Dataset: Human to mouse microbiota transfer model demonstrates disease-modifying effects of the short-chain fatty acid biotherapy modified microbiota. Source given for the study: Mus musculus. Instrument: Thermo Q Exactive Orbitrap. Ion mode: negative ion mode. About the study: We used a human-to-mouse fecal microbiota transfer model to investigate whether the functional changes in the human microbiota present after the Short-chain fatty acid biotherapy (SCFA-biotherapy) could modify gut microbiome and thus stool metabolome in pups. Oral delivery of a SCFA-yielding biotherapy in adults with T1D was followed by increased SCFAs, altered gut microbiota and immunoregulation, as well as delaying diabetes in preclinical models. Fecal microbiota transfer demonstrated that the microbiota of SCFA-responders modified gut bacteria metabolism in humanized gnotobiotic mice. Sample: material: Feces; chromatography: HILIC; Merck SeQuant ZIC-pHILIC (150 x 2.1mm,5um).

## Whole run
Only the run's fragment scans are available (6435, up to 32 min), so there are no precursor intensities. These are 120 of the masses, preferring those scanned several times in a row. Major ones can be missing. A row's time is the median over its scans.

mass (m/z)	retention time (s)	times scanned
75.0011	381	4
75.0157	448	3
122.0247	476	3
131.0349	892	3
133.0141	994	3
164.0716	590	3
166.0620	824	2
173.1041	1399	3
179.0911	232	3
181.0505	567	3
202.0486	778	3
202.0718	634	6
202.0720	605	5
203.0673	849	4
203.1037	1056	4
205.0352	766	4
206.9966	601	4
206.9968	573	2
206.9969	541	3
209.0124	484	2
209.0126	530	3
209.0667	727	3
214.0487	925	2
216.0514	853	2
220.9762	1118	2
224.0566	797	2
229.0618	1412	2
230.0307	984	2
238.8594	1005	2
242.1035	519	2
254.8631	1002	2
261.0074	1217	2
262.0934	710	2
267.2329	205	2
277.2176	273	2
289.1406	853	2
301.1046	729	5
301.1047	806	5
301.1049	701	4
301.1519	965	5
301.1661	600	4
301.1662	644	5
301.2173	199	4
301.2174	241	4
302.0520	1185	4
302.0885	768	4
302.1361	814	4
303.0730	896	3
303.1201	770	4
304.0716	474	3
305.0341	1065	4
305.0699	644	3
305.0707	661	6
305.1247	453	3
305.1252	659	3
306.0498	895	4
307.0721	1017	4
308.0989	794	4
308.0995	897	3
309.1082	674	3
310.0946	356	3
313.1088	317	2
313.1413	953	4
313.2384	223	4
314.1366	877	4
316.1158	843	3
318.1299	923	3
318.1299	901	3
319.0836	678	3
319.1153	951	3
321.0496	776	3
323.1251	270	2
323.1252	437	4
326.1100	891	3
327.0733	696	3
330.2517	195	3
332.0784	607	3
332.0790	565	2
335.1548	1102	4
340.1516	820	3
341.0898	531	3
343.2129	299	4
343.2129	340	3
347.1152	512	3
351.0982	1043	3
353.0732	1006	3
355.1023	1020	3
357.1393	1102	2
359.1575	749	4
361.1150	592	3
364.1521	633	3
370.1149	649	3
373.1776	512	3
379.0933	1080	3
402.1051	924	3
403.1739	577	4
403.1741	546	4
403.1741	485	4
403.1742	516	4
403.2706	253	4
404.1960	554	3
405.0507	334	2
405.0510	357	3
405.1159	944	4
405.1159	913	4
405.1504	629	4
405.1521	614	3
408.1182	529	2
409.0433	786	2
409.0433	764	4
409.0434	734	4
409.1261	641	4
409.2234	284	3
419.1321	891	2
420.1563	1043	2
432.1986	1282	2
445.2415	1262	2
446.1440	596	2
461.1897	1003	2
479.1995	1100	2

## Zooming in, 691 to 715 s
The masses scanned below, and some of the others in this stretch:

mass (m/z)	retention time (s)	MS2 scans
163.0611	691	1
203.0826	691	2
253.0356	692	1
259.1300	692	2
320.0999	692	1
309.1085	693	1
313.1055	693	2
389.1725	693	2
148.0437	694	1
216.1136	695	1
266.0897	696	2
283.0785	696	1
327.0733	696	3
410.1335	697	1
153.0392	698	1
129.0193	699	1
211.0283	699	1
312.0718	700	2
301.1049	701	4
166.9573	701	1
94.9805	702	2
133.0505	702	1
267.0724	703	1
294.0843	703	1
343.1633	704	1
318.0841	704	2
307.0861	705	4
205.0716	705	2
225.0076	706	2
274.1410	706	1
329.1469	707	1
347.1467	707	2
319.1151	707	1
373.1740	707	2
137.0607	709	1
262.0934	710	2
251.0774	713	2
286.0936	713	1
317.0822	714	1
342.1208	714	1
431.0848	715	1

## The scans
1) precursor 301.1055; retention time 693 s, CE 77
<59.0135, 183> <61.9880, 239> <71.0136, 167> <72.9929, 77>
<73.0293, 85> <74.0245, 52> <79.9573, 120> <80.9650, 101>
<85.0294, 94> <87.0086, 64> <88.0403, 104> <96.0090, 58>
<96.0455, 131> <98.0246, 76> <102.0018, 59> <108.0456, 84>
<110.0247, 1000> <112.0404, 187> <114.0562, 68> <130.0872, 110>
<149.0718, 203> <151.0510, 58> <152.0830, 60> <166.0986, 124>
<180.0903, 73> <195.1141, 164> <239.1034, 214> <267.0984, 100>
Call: Tentative composition C12H17N2O7-. Confidence 0.88.
Assigned peaks:
- m/z 59.0135 C2H3O2-
- m/z 71.0136 C3H3O2-
- m/z 72.9929 C2HO3-
- m/z 73.0293 C3H5O2-
- m/z 74.0245 C2H4NO2-
- m/z 85.0294 C4H5O2-
- m/z 87.0086 C3H3O3-
- m/z 88.0403 C3H6NO2-
- m/z 96.0090 C4H2NO2-
- m/z 96.0455 C5H6NO-
- m/z 98.0246 C4H4NO2-
- m/z 108.0456 C6H6NO-
- m/z 110.0247 C5H4NO2-
- m/z 112.0404 C5H6NO2-
- m/z 114.0562 C5H8NO2-
- m/z 130.0872 C6H12NO2-
- m/z 149.0718 C8H9N2O-
- m/z 151.0510 C7H7N2O2-
- m/z 195.1141 C10H15N2O2-
- m/z 239.1034 C11H15N2O4- (loss of CH2O3)

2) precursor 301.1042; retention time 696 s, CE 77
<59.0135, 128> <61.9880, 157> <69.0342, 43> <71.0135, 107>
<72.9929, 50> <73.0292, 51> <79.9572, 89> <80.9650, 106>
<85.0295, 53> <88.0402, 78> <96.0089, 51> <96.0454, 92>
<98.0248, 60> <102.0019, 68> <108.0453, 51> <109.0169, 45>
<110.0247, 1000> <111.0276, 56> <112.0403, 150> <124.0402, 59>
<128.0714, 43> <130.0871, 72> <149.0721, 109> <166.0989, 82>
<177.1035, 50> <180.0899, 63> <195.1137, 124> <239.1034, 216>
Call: Tentative composition C12H17N2O7-. Confidence 0.88.
Assigned peaks:
- m/z 59.0135 C2H3O2-
- m/z 69.0342 C4H5O-
- m/z 71.0135 C3H3O2-
- m/z 72.9929 C2HO3-
- m/z 73.0292 C3H5O2-
- m/z 85.0295 C4H5O2-
- m/z 88.0402 C3H6NO2-
- m/z 96.0089 C4H2NO2-
- m/z 96.0454 C5H6NO-
- m/z 98.0248 C4H4NO2-
- m/z 108.0453 C6H6NO-
- m/z 110.0247 C5H4NO2-
- m/z 112.0403 C5H6NO2-
- m/z 124.0402 C6H6NO2-
- m/z 128.0714 C6H10NO2-
- m/z 130.0871 C6H12NO2-
- m/z 149.0721 C8H9N2O-
- m/z 177.1035 C10H13N2O-
- m/z 195.1137 C10H15N2O2-
- m/z 239.1034 C11H15N2O4- (loss of CH2O3)

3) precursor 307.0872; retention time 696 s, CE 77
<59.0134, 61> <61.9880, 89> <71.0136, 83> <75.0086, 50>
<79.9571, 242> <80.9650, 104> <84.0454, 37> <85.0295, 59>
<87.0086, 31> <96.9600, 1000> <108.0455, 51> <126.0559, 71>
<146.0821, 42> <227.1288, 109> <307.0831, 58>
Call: Ion C12H19O7S-, likely [M-H]- of C12H20O7S; structure open. Confidence 0.98.
Assigned peaks:
- m/z 59.0134 C2H3O2-
- m/z 71.0136 C3H3O2-
- m/z 75.0086 C2H3O3-
- m/z 80.9650 HO3S-
- m/z 85.0295 C4H5O2-
- m/z 96.9600 HO4S-
- m/z 227.1288 C12H19O4- (loss of SO3)
- m/z 307.0831 precursor

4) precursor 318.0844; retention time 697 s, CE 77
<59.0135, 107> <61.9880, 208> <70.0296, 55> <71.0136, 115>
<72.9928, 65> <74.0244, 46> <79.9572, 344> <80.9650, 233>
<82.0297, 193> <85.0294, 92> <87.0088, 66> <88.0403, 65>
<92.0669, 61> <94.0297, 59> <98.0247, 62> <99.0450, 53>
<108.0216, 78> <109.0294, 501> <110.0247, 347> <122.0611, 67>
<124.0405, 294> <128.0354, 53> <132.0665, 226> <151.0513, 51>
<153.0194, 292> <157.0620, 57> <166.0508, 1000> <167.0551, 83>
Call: Tentative formulas, best first: C13H12N5O5- 0.60. Assuming C13H12N5O5-: assigned product ions: 166.0508 C8H8NO3-, 153.0194 C7H5O4-, 151.0513 C7H7N2O2-, 128.0354 C5H6NO3-, 124.0405 C6H6NO2-, 122.0611 C7H8NO-, 110.0247 C5H4NO2-, 109.0294 C6H5O2-, 99.0450 C5H7O2-, 98.0247 C4H4NO2-, 94.0297 C5H4NO-, 88.0403 C3H6NO2-, 87.0088 C3H3O3-, 85.0294 C4H5O2-, 82.0297 C4H4NO-, 74.0244 C2H4NO2-, 72.9928 C2HO3-, 71.0136 C3H3O2-, 70.0296 C3H4NO-, 59.0135 C2H3O2-.

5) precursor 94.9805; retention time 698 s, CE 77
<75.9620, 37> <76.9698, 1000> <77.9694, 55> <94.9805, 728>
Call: Reads as inorganic or metal-containing ion. This scan alone may not settle the call. Confidence 0.78.

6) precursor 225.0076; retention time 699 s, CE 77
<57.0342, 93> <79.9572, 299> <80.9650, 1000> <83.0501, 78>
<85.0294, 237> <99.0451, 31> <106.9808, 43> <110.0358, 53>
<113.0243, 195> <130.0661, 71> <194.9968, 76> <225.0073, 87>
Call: The ion is C6H9O7S-. Confidence 0.99.
Assigned peaks:
- m/z 57.0342 C3H5O-
- m/z 80.9650 HO3S-
- m/z 83.0501 C5H7O-
- m/z 85.0294 C4H5O2-
- m/z 106.9808 C2H3O3S-
- m/z 113.0243 C5H5O3-
- m/z 194.9968 C5H7O6S- (loss of CH2O)
- m/z 225.0073 precursor

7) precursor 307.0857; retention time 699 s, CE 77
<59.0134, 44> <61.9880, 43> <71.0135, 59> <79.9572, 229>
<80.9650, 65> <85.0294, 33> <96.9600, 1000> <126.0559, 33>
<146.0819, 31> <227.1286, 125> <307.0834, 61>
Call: Ion C12H19O7S-, likely [M-H]- of C12H20O7S; structure open. Confidence 0.99.
Assigned peaks:
- m/z 59.0134 C2H3O2-
- m/z 71.0135 C3H3O2-
- m/z 80.9650 HO3S-
- m/z 96.9600 HO4S-
- m/z 227.1286 C12H19O4- (loss of SO3)
- m/z 307.0834 precursor

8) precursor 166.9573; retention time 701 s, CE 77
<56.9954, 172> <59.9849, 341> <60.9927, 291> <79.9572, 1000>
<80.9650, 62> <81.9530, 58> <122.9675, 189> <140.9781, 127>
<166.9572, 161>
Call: Reads as inorganic or metal-containing ion. Confidence 0.80.

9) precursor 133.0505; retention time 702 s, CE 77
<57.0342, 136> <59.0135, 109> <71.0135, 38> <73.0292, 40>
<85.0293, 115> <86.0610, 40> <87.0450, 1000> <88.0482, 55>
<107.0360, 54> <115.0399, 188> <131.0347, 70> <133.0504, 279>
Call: The ion is C5H9O4-. Confidence 0.92.
Assigned peaks:
- m/z 57.0342 C3H5O- (loss of C2H4O3)
- m/z 59.0135 C2H3O2- (loss of C3H6O2)
- m/z 85.0293 C4H5O2- (loss of CH4O2)
- m/z 87.0450 C4H7O2- (loss of CH2O2)
- m/z 115.0399 C5H7O3- (loss of H2O)
- m/z 133.0504 precursor

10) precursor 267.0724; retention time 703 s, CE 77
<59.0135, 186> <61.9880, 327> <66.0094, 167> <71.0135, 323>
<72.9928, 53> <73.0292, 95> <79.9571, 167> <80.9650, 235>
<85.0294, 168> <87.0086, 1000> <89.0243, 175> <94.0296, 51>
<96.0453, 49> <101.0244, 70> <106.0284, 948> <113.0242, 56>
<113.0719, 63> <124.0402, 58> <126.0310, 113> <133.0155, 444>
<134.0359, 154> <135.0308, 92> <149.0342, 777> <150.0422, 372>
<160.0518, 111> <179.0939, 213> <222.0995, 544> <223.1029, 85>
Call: Tentative composition C9H15O9-.

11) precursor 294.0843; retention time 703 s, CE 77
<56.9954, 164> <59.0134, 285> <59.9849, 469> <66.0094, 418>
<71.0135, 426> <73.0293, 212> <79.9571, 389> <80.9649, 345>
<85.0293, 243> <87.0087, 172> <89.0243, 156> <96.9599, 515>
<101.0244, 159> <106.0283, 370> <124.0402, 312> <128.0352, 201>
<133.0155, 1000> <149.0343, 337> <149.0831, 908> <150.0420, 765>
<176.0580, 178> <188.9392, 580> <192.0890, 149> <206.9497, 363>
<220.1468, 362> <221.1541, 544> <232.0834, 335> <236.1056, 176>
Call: The ion is C11H12N5O5-. Confidence 0.97.
Assigned peaks:
- m/z 59.0134 C2H3O2-
- m/z 71.0135 C3H3O2-
- m/z 73.0293 C3H5O2-
- m/z 85.0293 C4H5O2-
- m/z 87.0087 C3H3O3-
- m/z 89.0243 C3H5O3-
- m/z 101.0244 C4H5O3-
- m/z 106.0283 C4H2N4-•
- m/z 124.0402 C6H6NO2-
- m/z 128.0352 C5H6NO3-
- m/z 149.0343 C5H3N5O-•
- m/z 149.0831 C7H9N4-
- m/z 150.0420 C5H4N5O-
- m/z 176.0580 C7H6N5O-
- m/z 192.0890 C8H10N5O-
- m/z 232.0834 C10H10N5O2- (loss of CH2O3)

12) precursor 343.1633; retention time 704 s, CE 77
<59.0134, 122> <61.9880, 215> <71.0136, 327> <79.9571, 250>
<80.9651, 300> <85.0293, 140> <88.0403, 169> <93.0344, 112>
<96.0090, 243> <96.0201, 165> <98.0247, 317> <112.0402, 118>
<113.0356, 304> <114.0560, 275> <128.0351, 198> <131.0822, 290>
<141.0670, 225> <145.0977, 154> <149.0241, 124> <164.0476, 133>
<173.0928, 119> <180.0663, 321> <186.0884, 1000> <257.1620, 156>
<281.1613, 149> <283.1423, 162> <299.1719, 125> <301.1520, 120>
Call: Neutral losses: C2H2O to 301.1520, C2H4O2 to 283.1423, C3H2O3 to 257.1620. By mass alone: 173.0928 C7H13N2O3-, 145.0977 C6H13N2O2-, 141.0670 C6H9N2O2-, 131.0822 C5H11N2O2-, 128.0351 C5H6NO3-, 114.0560 C5H8NO2-, 113.0356 C4H5N2O2-, 112.0402 C5H6NO2-, 98.0247 C4H4NO2-, 96.0201 C3H2N3O-, 96.0090 C4H2NO2-, 93.0344 C6H5O-, 88.0403 C3H6NO2-, 85.0293 C4H5O2-, 71.0136 C3H3O2-, 59.0134 C2H3O2-.

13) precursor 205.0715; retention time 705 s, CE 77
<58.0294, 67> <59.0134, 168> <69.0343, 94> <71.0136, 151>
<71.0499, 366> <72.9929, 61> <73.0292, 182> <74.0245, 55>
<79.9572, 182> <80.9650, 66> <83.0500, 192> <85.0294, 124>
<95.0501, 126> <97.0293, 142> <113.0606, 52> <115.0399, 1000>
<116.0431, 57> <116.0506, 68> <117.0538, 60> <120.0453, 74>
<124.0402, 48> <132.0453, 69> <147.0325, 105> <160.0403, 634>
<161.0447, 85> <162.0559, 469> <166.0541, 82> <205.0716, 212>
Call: Ion C8H13O6-, likely [M-H]- of C8H14O6; structure open. Confidence 0.85.
Assigned peaks:
- m/z 59.0134 C2H3O2-
- m/z 69.0343 C4H5O-
- m/z 71.0136 C3H3O2-
- m/z 71.0499 C4H7O-
- m/z 72.9929 C2HO3-
- m/z 73.0292 C3H5O2-
- m/z 83.0500 C5H7O-
- m/z 85.0294 C4H5O2-
- m/z 95.0501 C6H7O-
- m/z 97.0293 C5H5O2-
- m/z 113.0606 C6H9O2- (loss of C2H4O4)
- m/z 115.0399 C5H7O3- (loss of C3H6O3)
- m/z 205.0716 precursor

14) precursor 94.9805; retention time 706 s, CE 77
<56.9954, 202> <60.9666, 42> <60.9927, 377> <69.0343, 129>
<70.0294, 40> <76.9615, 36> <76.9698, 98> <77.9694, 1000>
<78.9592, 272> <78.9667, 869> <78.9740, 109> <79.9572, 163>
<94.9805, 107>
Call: Reads as inorganic or metal-containing ion. Confidence 0.80.

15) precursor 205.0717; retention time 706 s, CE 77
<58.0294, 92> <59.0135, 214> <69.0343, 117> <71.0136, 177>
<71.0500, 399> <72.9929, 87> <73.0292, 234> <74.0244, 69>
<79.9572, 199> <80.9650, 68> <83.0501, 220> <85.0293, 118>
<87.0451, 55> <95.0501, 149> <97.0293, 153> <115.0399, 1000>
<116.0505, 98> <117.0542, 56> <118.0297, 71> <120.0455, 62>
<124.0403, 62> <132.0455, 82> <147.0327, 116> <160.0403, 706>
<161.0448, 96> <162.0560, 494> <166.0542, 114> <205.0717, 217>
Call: Ion C8H13O6-, likely [M-H]- of C8H14O6; structure open. Confidence 0.85.
Assigned peaks:
- m/z 59.0135 C2H3O2-
- m/z 69.0343 C4H5O-
- m/z 71.0136 C3H3O2-
- m/z 71.0500 C4H7O-
- m/z 72.9929 C2HO3-
- m/z 73.0292 C3H5O2-
- m/z 83.0501 C5H7O-
- m/z 85.0293 C4H5O2-
- m/z 87.0451 C4H7O2-
- m/z 95.0501 C6H7O-
- m/z 97.0293 C5H5O2-
- m/z 115.0399 C5H7O3- (loss of C3H6O3)
- m/z 205.0717 precursor

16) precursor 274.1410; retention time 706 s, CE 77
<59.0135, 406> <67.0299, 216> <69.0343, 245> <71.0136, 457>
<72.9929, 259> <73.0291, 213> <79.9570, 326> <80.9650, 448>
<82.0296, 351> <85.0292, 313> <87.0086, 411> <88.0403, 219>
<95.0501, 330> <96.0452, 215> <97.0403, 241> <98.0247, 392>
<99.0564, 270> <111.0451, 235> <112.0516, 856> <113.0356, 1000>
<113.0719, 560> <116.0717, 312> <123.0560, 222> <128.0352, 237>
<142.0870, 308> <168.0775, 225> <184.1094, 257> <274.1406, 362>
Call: Tentative formulas, best first: C11H20N3O5- 0.67. Top candidate: [M-H]- of C11H21N3O5. Assuming C11H20N3O5-: fragment formulas: 184.1094 C8H14N3O2-, 168.0775 C7H10N3O2-, 142.0870 C7H12NO2-, 128.0352 C5H6NO3-, 123.0560 C6H7N2O-, 116.0717 C5H10NO2-, 113.0719 C5H9N2O-, 113.0356 C4H5N2O2-, 112.0516 C4H6N3O-, 111.0451 C6H7O2-, 99.0564 C4H7N2O-, 98.0247 C4H4NO2-, 97.0403 C4H5N2O-, 96.0452 C5H6NO-, 95.0501 C6H7O-, 88.0403 C3H6NO2-, 87.0086 C3H3O3-, 85.0292 C4H5O2-, 82.0296 C4H4NO-, 73.0291 C3H5O2-, 72.9929 C2HO3-, 71.0136 C3H3O2-, 69.0343 C4H5O-, 67.0299 C3H3N2-, 59.0135 C2H3O2-.

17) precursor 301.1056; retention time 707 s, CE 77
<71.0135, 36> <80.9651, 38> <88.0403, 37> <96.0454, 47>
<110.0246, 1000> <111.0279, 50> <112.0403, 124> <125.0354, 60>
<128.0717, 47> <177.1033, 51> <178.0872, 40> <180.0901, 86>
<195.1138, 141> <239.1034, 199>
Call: Ion C12H17N2O7-, likely [M-H]- of C12H18N2O7; structure open. Confidence 0.87.
Chance of each structure for C12H18N2O7 [M-H]-:
- NC(CCCCN1C(=O)CC(O)(CC(=O)O)C1=O)C(=O)O (0.18)
- NCCCCC1OC(=O)CC2(O)CC(=O)OC1(N)OC2=O (0.03)
- none of these (0.79)
Assigned peaks:
- m/z 96.0454 C5H6NO-
- m/z 110.0246 C5H4NO2-
- m/z 112.0403 C5H6NO2-
- m/z 125.0354 C5H5N2O2-
- m/z 128.0717 C6H10NO2-
- m/z 177.1033 C10H13N2O-
- m/z 178.0872 C10H12NO2-
- m/z 195.1138 C10H15N2O2-
- m/z 239.1034 C11H15N2O4- (loss of CH2O3)

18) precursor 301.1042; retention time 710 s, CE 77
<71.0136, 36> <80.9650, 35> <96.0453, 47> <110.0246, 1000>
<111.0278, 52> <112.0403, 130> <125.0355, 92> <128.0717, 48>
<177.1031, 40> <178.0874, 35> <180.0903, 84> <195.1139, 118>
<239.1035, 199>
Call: Tentative composition C12H17N2O7-. Confidence 0.88.
Assigned peaks:
- m/z 96.0453 C5H6NO-
- m/z 110.0246 C5H4NO2-
- m/z 112.0403 C5H6NO2-
- m/z 125.0355 C5H5N2O2-
- m/z 128.0717 C6H10NO2-
- m/z 177.1031 C10H13N2O-
- m/z 195.1139 C10H15N2O2-
- m/z 239.1035 C11H15N2O4- (loss of CH2O3)

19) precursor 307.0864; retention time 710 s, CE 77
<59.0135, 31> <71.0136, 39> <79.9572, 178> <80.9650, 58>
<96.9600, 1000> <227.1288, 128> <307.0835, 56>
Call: Ion C12H19O7S-, likely [M-H]- of C12H20O7S; structure open. Confidence 0.99.
Assigned peaks:
- m/z 80.9650 HO3S-
- m/z 96.9600 HO4S-
- m/z 227.1288 C12H19O4- (loss of SO3)
- m/z 307.0835 precursor

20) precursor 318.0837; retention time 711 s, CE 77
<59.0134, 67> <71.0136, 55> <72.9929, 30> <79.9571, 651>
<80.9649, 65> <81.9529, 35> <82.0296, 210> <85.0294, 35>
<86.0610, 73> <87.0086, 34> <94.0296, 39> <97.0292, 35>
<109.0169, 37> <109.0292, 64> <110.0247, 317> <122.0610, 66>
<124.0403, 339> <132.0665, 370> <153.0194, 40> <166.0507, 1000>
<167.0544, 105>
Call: Tentative formulas, best first: C13H20NO4S2- 0.74. Top candidate: [M-H]- of C13H21NO4S2. Assuming C13H20NO4S2-: fragment formulas: 166.0507 C8H8NO3-, 132.0665 C5H10NO3-, 124.0403 C6H6NO2-, 122.0610 C7H8NO-, 110.0247 C5H4NO2-, 109.0292 C6H5O2-, 86.0610 C4H8NO-, 82.0296 C4H4NO-, 80.9649 HO3S-, 71.0136 C3H3O2-, 59.0134 C2H3O2-.

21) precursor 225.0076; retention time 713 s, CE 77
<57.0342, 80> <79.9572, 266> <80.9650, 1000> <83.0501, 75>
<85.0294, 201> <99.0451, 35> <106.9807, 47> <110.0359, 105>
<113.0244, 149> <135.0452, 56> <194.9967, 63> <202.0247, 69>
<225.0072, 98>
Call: Ion C6H9O7S-, likely [M-H]- of C6H10O7S; structure open. Confidence 0.97.
Assigned peaks:
- m/z 57.0342 C3H5O-
- m/z 80.9650 HO3S-
- m/z 83.0501 C5H7O-
- m/z 85.0294 C4H5O2-
- m/z 106.9807 C2H3O3S-
- m/z 113.0244 C5H5O3-
- m/z 194.9967 C5H7O6S- (loss of CH2O)
- m/z 225.0072 precursor

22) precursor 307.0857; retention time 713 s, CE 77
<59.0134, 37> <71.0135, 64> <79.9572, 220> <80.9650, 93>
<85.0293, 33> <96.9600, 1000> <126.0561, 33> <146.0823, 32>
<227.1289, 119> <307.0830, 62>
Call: Ion C12H19O7S-, likely [M-H]- of C12H20O7S; structure open. Confidence 0.99.
Assigned peaks:
- m/z 71.0135 C3H3O2-
- m/z 80.9650 HO3S-
- m/z 96.9600 HO4S-
- m/z 227.1289 C12H19O4- (loss of SO3)
- m/z 307.0830 precursor

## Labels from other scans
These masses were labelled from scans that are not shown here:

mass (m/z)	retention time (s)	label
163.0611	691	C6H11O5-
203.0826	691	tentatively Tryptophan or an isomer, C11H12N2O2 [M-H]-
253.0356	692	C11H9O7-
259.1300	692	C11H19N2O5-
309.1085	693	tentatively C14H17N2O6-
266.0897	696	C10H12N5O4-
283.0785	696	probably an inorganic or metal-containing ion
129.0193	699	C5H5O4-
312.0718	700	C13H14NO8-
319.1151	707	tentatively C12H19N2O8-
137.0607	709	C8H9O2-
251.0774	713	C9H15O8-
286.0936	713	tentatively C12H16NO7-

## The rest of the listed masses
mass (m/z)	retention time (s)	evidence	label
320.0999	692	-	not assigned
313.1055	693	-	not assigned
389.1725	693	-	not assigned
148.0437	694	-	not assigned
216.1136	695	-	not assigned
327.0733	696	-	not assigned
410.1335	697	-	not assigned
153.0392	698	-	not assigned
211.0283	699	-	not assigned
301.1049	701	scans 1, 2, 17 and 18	probably C12H18N2O7 [M-H]-
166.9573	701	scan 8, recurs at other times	probably an inorganic or metal-containing ion (perhaps background, or a peak's tail)
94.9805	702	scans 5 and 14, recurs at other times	probably an inorganic or metal-containing ion (perhaps background, or a peak's tail)
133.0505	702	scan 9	C5H9O4-
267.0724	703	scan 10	tentatively C9H15O9-
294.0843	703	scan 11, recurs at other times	C11H12N5O5- (perhaps background, or a peak's tail)
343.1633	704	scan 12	not assigned
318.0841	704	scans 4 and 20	not assigned
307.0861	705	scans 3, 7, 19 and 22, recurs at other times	probably C12H20O7S [M-H]- (perhaps background, or a peak's tail)
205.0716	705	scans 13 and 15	probably C8H14O6 [M-H]-
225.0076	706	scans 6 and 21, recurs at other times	probably C6H10O7S [M-H]- (perhaps background, or a peak's tail)
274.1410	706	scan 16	not assigned
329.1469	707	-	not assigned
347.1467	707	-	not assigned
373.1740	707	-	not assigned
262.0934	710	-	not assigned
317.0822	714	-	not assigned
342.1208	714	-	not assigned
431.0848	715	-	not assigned